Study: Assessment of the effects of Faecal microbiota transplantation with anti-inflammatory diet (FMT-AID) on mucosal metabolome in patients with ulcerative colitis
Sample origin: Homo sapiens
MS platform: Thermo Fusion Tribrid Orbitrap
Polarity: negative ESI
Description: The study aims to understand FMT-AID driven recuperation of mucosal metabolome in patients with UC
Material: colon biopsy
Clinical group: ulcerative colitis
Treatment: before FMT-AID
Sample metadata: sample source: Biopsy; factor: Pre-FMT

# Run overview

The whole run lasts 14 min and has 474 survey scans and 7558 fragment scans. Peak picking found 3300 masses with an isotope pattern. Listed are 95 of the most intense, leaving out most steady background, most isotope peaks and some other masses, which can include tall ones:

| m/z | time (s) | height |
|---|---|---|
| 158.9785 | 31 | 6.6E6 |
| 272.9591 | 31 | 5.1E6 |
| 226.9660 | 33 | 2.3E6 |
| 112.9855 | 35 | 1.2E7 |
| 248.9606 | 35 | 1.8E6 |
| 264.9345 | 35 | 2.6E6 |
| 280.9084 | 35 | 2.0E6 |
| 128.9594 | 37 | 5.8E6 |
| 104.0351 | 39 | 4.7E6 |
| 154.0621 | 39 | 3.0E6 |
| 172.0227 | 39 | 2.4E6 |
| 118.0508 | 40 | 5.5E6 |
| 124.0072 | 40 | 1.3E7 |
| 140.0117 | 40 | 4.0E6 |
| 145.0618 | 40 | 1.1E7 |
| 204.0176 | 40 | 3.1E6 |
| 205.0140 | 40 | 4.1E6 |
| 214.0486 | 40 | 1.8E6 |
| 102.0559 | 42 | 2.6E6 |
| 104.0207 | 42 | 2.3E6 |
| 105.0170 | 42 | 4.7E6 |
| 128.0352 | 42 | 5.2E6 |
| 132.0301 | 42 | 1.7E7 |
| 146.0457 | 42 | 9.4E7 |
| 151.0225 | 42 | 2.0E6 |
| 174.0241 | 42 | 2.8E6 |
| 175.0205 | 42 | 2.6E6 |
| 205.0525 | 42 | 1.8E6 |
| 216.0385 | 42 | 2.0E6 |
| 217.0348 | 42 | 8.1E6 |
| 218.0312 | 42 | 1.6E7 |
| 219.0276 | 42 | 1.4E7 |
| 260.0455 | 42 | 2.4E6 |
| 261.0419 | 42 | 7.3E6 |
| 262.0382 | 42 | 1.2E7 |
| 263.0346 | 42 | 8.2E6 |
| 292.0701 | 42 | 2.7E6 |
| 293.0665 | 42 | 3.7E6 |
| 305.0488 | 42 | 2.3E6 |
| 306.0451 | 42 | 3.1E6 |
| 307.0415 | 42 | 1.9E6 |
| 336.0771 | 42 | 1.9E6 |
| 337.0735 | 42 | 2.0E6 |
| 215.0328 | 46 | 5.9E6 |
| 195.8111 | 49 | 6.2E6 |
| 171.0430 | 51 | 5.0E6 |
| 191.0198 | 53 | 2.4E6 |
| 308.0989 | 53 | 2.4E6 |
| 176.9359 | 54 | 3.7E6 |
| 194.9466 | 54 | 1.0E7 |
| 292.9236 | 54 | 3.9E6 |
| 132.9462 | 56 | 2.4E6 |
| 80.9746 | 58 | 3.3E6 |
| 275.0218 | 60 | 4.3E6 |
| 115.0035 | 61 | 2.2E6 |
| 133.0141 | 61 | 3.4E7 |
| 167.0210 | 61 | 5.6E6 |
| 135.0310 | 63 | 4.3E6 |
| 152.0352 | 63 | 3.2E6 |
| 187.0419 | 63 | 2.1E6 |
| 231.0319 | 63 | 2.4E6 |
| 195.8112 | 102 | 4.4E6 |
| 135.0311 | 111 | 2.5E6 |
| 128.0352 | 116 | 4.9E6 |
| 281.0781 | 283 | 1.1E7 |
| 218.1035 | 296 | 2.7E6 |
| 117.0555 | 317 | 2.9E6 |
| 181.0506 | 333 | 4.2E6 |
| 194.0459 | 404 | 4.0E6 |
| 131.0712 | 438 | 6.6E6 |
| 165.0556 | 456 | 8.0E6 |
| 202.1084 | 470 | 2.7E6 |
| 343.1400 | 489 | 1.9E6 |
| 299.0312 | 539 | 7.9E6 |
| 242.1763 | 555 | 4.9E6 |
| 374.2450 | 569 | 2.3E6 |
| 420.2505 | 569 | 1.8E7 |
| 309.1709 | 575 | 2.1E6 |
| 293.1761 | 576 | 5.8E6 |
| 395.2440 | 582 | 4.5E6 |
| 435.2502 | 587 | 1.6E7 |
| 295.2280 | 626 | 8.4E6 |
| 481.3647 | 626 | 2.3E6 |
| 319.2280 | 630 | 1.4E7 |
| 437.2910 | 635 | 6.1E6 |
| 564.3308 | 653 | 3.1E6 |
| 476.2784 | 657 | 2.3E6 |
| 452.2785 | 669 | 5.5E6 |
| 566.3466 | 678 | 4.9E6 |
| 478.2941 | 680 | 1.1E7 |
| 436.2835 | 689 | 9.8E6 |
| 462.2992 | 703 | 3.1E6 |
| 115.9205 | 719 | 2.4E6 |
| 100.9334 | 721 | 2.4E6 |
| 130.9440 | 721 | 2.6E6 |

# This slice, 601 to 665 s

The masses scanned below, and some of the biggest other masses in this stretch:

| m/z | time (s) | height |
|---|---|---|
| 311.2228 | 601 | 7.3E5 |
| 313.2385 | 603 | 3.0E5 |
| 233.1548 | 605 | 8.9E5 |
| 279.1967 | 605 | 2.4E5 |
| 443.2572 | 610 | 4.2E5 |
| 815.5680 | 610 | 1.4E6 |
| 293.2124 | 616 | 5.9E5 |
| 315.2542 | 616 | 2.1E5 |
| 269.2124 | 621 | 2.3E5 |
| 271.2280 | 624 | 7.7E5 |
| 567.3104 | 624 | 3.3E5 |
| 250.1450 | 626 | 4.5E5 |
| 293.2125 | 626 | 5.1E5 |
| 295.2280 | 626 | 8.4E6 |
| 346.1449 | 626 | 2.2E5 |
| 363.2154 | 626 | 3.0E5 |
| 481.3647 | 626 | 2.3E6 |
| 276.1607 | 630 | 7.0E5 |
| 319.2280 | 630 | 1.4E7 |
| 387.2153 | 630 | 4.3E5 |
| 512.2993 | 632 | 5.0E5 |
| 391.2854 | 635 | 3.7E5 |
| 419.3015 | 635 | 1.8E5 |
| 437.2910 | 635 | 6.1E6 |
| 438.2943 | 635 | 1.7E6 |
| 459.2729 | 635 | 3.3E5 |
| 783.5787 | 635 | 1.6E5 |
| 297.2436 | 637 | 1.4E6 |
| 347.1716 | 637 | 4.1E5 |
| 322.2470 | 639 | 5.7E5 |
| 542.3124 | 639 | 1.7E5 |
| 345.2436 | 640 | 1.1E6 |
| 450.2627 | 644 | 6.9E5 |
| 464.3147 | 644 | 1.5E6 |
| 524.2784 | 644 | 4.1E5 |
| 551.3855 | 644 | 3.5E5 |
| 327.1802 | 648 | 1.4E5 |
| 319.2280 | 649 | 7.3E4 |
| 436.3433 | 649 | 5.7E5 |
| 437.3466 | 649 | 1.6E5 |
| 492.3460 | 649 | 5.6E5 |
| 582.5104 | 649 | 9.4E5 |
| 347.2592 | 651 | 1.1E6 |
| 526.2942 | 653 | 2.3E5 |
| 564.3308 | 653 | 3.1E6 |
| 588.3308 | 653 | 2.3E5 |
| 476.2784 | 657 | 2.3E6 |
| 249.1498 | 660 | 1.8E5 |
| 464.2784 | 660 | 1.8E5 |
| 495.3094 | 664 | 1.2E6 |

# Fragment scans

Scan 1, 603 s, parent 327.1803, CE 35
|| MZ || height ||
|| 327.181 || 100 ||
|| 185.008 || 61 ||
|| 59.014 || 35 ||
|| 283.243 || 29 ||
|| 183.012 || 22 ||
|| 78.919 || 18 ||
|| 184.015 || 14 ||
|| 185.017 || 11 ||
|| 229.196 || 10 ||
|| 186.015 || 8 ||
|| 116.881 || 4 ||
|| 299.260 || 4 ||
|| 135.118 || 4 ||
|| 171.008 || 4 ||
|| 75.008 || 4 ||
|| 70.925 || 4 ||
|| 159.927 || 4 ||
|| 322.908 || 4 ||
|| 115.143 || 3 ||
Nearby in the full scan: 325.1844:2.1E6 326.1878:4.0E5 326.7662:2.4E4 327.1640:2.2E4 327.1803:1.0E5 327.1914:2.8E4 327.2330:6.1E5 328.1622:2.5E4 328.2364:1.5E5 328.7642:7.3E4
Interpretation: No annotation. The spectrum may be mixed.

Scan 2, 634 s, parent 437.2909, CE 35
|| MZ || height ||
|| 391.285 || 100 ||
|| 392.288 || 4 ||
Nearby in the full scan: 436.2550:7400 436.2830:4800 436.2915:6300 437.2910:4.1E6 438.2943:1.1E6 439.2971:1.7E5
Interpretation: Composition C25H41O6-; not identified further. Likely class: Steroids and steroid derivatives.
Peak assignments:
  391.285 = C24H39O4- loss of CH2O2

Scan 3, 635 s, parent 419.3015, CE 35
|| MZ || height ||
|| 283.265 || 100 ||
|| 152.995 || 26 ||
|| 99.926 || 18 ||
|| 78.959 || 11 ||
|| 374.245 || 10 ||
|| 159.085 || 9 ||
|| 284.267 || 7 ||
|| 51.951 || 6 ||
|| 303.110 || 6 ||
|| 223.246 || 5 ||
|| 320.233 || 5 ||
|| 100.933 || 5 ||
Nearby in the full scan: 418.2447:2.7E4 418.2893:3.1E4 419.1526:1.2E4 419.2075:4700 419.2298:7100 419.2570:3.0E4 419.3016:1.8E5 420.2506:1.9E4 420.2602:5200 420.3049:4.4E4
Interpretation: Ion formula probably C22H43O7-.

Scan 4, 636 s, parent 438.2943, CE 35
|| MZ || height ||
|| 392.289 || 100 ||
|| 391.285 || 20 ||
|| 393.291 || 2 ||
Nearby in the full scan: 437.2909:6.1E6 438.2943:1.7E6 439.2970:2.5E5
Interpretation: Composition C25H41O6-; not identified further. The selected precursor is its M+1 isotope peak.

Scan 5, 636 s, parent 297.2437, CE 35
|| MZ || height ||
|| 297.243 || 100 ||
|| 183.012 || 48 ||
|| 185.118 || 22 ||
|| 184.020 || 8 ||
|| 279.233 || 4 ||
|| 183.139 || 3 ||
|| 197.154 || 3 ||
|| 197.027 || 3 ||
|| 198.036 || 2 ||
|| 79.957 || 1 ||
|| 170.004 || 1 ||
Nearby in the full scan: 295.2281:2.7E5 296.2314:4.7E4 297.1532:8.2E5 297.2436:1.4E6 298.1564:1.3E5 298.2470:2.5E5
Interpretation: C18H33O3-; most likely C18H34O3 as [M-H]-. No structure assigned.

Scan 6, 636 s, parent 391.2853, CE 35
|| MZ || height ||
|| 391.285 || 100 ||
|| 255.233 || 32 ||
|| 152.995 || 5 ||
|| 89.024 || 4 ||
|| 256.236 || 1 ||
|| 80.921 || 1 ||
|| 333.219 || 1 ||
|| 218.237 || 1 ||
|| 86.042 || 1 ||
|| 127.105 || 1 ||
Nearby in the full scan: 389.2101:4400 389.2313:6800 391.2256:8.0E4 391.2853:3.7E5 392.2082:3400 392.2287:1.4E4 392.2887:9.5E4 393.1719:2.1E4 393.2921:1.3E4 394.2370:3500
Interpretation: Elutes with scan 2, and the two masses fit one molecule, C24H40O4, as [M+HCOO]- there and [M-H]- here. Likely Deoxycholic acid, CC(CCC(=O)O)C1CCC2C3CCC4CC(O)CCC4(C)C3CC(O)C12C or a close isomer (C24H40O4, [M-H]-).
Peak assignments:
  89.024 = C3H5O3-
  255.233 = C16H31O2-
  391.285 = C24H39O4- (precursor)
Chance of each structure for C24H40O4 [M-H]-:
  Deoxycholic acid, CC(CCC(=O)O)C1CCC2C3CCC4CC(O)CCC4(C)C3CC(O)C12C (0.19)
  CC(CCC(=O)O)C1CCC2C3CCC4CC(O)CCC4(C)C3C(O)CC12C (0.04)
  Hyodeoxycholic acid, CC(CCC(=O)O)C1CCC2C3CC(O)C4CC(O)CCC4(C)C3CCC12C (0.04)
  something else (0.73)

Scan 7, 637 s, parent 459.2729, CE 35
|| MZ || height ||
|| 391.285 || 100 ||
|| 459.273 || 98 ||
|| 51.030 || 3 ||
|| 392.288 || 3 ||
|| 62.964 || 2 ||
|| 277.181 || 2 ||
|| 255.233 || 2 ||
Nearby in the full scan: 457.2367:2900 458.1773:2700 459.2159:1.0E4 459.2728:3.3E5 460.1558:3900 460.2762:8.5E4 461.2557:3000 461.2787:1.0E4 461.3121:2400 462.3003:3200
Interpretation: Elutes with scan 6, and the two masses fit one molecule, C24H40O4, as [M-H]- there and [M-H+HCOONa]- here. The ion is then C25H40NaO6-.
Peak assignments:
  391.285 = C24H39O4- loss of CHNaO2
  459.273 = C25H40NaO6- (precursor)

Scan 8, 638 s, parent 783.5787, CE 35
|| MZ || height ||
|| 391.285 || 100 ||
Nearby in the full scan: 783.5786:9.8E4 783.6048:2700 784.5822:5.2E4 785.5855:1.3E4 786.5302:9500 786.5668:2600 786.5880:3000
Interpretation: Appears at about the same time as scan 6, and together they fit one molecule, C24H40O4, as [M-H]- there and [2M-H]- here. So this ion is probably C48H79O8-.
Peak assignments:
  391.285 = C24H39O4-

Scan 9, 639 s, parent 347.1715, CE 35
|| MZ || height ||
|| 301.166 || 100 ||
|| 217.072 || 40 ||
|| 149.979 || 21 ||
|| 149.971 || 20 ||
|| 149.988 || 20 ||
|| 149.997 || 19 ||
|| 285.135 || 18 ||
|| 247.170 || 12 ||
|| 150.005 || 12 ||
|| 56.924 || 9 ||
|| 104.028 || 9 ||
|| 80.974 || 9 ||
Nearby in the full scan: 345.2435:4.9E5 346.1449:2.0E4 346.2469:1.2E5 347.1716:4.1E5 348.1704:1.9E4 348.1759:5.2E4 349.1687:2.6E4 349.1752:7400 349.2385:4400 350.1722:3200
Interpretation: Ion formula probably C16H27O8-. A better scan would help confirm this.
Peak assignments:
  217.072 = C9H13O6-
  285.135 = C14H21O6- loss of C2H6O2
  301.166 = C15H25O6- loss of CH2O2

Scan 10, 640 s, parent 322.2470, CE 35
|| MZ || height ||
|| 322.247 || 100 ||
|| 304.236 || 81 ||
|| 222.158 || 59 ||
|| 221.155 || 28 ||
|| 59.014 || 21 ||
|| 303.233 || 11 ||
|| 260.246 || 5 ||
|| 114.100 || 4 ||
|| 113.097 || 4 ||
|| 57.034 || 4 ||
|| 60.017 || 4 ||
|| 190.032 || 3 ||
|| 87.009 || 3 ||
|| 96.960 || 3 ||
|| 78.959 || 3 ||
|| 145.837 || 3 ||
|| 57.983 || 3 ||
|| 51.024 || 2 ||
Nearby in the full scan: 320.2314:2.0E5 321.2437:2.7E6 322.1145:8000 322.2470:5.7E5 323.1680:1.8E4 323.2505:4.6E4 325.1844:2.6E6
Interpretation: Composition C20H33O3-; not identified further. The selected precursor is its M+1 isotope peak.

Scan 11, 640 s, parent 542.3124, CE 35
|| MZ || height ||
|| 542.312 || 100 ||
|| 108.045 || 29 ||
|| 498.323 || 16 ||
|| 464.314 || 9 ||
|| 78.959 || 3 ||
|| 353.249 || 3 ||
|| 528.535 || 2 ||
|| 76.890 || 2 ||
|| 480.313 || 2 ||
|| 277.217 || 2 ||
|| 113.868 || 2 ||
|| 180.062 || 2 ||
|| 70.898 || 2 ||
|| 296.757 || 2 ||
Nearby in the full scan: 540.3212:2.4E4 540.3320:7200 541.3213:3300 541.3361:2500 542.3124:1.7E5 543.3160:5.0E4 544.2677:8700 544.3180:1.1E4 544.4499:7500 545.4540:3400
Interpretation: C31H44NO7-; most likely C31H45NO7 as [M-H]-. No structure assigned.

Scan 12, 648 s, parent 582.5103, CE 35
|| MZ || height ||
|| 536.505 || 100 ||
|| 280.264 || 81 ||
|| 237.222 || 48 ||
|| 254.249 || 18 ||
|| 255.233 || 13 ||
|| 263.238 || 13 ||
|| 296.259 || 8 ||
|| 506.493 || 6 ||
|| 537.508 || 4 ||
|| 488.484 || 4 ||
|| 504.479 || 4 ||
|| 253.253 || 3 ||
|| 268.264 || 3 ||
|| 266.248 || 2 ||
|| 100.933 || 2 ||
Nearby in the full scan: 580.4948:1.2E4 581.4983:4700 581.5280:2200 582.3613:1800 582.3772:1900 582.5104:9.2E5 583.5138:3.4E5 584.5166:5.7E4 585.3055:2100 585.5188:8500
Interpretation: Composition C35H68NO5-; not identified further.
Peak assignments:
  237.222 = C16H29O-
  254.249 = C16H32NO-
  255.233 = C16H31O2-
  263.238 = C18H31O-
  280.264 = C18H34NO-
  296.259 = C18H34NO2-
  506.493 = C33H64NO2- loss of C2H4O3
  536.505 = C34H66NO3- loss of CH2O2

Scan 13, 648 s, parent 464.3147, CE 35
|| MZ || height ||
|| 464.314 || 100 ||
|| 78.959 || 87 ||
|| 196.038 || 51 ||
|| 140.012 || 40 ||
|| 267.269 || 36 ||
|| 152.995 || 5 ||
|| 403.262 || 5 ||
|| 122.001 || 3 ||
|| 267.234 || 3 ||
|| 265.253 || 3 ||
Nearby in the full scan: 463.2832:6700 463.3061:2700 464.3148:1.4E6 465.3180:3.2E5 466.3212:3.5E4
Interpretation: Composition C23H47NO6P-; not identified further.
Peak assignments:
  78.959 = O3P-
  140.012 = C2H7NO4P-
  152.995 = C3H6O5P-
  196.038 = C5H11NO5P-
  267.269 = C18H35O-
  403.262 = C21H40O5P- loss of C2H7NO
  464.314 = C23H47NO6P- (precursor)

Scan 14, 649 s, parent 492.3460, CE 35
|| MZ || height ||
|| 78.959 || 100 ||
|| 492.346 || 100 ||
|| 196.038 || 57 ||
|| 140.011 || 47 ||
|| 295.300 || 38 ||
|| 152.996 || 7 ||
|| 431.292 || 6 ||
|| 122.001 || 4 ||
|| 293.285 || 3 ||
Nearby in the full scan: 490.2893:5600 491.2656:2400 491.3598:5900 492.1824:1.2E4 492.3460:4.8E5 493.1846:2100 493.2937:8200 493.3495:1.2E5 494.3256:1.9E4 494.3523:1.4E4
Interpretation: Composition C25H51NO6P-; not identified further.
Peak assignments:
  78.959 = O3P-
  122.001 = C2H5NO3P-
  140.011 = C2H7NO4P-
  152.996 = C3H6O5P-
  196.038 = C5H11NO5P-
  295.300 = C20H39O-
  431.292 = C23H44O5P- loss of C2H7NO
  492.346 = C25H51NO6P- (precursor)

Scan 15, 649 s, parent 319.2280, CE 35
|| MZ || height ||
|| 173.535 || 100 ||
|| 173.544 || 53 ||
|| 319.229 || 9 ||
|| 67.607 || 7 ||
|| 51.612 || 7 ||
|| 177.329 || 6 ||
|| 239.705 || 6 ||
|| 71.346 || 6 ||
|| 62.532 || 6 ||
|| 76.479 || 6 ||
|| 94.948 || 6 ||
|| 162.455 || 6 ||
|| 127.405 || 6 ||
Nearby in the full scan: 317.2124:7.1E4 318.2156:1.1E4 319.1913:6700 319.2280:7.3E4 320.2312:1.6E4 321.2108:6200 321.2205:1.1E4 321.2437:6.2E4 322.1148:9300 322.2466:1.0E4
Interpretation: Composition C20H31O3-; not identified further. A better scan would help confirm this. Some main peaks are unassigned, so the spectrum may be mixed.

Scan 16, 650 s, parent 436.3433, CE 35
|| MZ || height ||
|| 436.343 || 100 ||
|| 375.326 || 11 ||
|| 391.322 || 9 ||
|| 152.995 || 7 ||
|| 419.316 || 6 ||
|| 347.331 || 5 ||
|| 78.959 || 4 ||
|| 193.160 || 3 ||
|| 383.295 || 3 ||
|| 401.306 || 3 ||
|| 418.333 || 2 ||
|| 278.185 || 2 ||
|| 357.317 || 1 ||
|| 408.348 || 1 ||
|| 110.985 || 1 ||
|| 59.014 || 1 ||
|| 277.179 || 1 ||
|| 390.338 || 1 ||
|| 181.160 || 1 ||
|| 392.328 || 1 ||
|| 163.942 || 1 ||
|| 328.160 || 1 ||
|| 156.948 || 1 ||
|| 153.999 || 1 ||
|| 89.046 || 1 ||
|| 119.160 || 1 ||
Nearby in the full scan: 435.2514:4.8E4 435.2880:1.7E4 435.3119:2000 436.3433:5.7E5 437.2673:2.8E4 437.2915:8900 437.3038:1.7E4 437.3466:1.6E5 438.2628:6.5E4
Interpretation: Composition C26H46NO4-; not identified further.
Peak assignments:
  59.014 = C2H3O2-
  181.160 = C12H21O-
  193.160 = C13H21O-
  347.331 = C24H43O- loss of C2H3NO3
  375.326 = C25H43O2- loss of CH3NO2
  383.295 = C26H39O2- loss of 2 H2O + NH3
  391.322 = C25H43O3- loss of CH3NO
  401.306 = C26H41O3- loss of H2O + NH3
  408.348 = C25H46NO3- loss of CO
  419.316 = C26H43O4- loss of NH3
  436.343 = C26H46NO4- (precursor)

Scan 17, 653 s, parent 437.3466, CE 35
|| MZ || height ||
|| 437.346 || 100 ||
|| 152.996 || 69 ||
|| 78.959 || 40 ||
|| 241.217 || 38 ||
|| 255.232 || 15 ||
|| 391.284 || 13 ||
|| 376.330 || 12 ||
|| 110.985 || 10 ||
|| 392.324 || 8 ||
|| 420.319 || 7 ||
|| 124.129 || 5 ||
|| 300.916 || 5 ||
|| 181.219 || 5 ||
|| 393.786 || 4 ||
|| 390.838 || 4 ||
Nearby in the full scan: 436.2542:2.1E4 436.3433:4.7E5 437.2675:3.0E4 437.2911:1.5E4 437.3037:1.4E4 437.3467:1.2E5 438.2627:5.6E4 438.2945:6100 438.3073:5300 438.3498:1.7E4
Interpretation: Composition C26H46NO4-; not identified further. The selected precursor is its M+1 isotope peak.

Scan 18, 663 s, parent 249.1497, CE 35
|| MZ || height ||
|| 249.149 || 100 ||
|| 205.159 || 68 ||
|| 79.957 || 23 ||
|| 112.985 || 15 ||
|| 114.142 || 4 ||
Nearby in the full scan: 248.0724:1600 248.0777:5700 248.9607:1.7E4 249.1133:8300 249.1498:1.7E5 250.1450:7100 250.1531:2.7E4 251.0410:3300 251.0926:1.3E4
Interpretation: C15H21O3-; most likely C15H22O3 as [M-H]-. No structure assigned.
Peak assignments:
  205.159 = C14H21O- loss of CO2
  249.149 = C15H21O3- (precursor)
Chance of each structure for C15H22O3 [M-H]-:
  3,5-Di-Tert-Butyl-4-Hydroxybenzoic Acid, CC(C)(C)c1cc(C(=O)O)cc(C(C)(C)C)c1O (0.24)
  3,5-ditert-butyl-2-hydroxybenzoic acid, CC(C)(C)c1cc(C(=O)O)c(O)c(C(C)(C)C)c1 (0.06)
  something else (0.70)

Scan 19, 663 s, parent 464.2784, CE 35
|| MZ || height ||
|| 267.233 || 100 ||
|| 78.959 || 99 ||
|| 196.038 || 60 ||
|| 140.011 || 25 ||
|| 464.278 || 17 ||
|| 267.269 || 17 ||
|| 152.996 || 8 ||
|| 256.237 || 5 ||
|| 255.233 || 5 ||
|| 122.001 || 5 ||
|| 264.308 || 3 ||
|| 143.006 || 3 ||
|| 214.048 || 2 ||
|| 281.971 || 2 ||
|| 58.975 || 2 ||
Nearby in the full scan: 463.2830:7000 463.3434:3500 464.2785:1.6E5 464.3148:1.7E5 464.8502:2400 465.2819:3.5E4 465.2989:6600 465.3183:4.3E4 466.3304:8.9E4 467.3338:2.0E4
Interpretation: Composition C22H43NO7P-; not identified further.
Peak assignments:
  78.959 = O3P-
  122.001 = C2H5NO3P-
  140.011 = C2H7NO4P-
  152.996 = C3H6O5P-
  196.038 = C5H11NO5P-
  255.233 = C16H31O2-
  267.233 = C17H31O2-
  267.269 = C18H35O-
  464.278 = C22H43NO7P- (precursor)

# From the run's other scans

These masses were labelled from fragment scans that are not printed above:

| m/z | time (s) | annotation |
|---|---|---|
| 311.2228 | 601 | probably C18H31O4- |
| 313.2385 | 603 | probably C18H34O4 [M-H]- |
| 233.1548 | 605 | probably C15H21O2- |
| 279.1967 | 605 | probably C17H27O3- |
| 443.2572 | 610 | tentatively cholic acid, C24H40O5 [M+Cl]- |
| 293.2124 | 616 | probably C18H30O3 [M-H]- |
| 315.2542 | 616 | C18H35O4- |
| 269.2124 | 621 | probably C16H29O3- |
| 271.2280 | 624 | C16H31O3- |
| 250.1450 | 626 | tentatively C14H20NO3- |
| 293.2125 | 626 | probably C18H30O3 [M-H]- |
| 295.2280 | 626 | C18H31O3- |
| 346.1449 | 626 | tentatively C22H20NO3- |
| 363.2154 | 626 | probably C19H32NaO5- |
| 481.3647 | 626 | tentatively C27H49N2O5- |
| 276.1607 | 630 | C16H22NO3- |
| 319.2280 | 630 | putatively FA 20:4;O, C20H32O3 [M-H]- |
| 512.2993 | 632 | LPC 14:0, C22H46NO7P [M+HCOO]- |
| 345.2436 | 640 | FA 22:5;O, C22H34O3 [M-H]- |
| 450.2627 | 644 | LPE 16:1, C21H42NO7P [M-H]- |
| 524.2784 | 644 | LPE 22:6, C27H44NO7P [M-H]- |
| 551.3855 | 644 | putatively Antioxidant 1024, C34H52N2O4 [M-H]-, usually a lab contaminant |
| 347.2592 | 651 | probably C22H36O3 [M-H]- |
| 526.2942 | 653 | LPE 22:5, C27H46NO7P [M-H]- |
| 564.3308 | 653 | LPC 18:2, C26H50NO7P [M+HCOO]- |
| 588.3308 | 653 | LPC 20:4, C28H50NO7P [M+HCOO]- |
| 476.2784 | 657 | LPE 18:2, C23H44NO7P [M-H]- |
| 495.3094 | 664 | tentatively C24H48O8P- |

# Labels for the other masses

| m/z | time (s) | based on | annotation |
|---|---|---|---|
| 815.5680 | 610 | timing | probably [2M-H]- of the molecule that gives 443.2572 (tentatively cholic acid) |
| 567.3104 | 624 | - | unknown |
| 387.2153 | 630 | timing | probably [M-H+HCOONa]- of the molecule that gives 319.2280 (putatively FA 20:4;O) |
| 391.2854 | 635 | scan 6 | likely Deoxycholic acid or an isomer, C24H40O4 [M-H]- |
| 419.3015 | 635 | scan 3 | tentatively C22H43O7- |
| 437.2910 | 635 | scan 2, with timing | probably [M+HCOO]- of the molecule that gives 391.2854 (likely Deoxycholic acid or an isomer) |
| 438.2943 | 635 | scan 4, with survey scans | probably an isotope peak of 437.2910 |
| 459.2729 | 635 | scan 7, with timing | probably [M-H+HCOONa]- of the molecule that gives 391.2854 (likely Deoxycholic acid or an isomer) |
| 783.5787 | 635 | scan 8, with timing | probably [2M-H]- of the molecule that gives 391.2854 (likely Deoxycholic acid or an isomer) |
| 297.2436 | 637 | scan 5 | probably C18H34O3 [M-H]- |
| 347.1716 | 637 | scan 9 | tentatively C16H27O8- |
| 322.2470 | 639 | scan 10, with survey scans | probably an isotope peak of 321.2437 |
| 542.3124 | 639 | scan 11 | probably C31H45NO7 [M-H]- |
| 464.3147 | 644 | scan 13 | C23H47NO6P- |
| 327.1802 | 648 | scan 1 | unknown |
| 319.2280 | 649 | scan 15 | probably C20H31O3- (the spectrum may be mixed) |
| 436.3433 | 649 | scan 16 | C26H46NO4- |
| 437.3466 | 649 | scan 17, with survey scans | probably an isotope peak of 436.3433 |
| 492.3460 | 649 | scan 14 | C25H51NO6P- |
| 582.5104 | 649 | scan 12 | C35H68NO5- |
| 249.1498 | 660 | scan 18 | probably C15H22O3 [M-H]- |
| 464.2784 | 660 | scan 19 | C22H43NO7P- |

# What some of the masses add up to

- At 610 s, 2 masses probably come from one molecule, tentatively cholic acid (C24H40O5): 443.2572 [M+Cl]- and 815.5680 [2M-H]-.
- At 630 s, 2 masses probably come from one molecule, putatively FA 20:4;O (C20H32O3): 319.2280 [M-H]- and 387.2153 [M-H+HCOONa]-.
- At 635 s, 4 masses probably come from one molecule, likely Deoxycholic acid or an isomer (C24H40O4): 391.2854 [M-H]-, 437.2910 [M+HCOO]-, 459.2729 [M-H+HCOONa]- and 783.5787 [2M-H]-.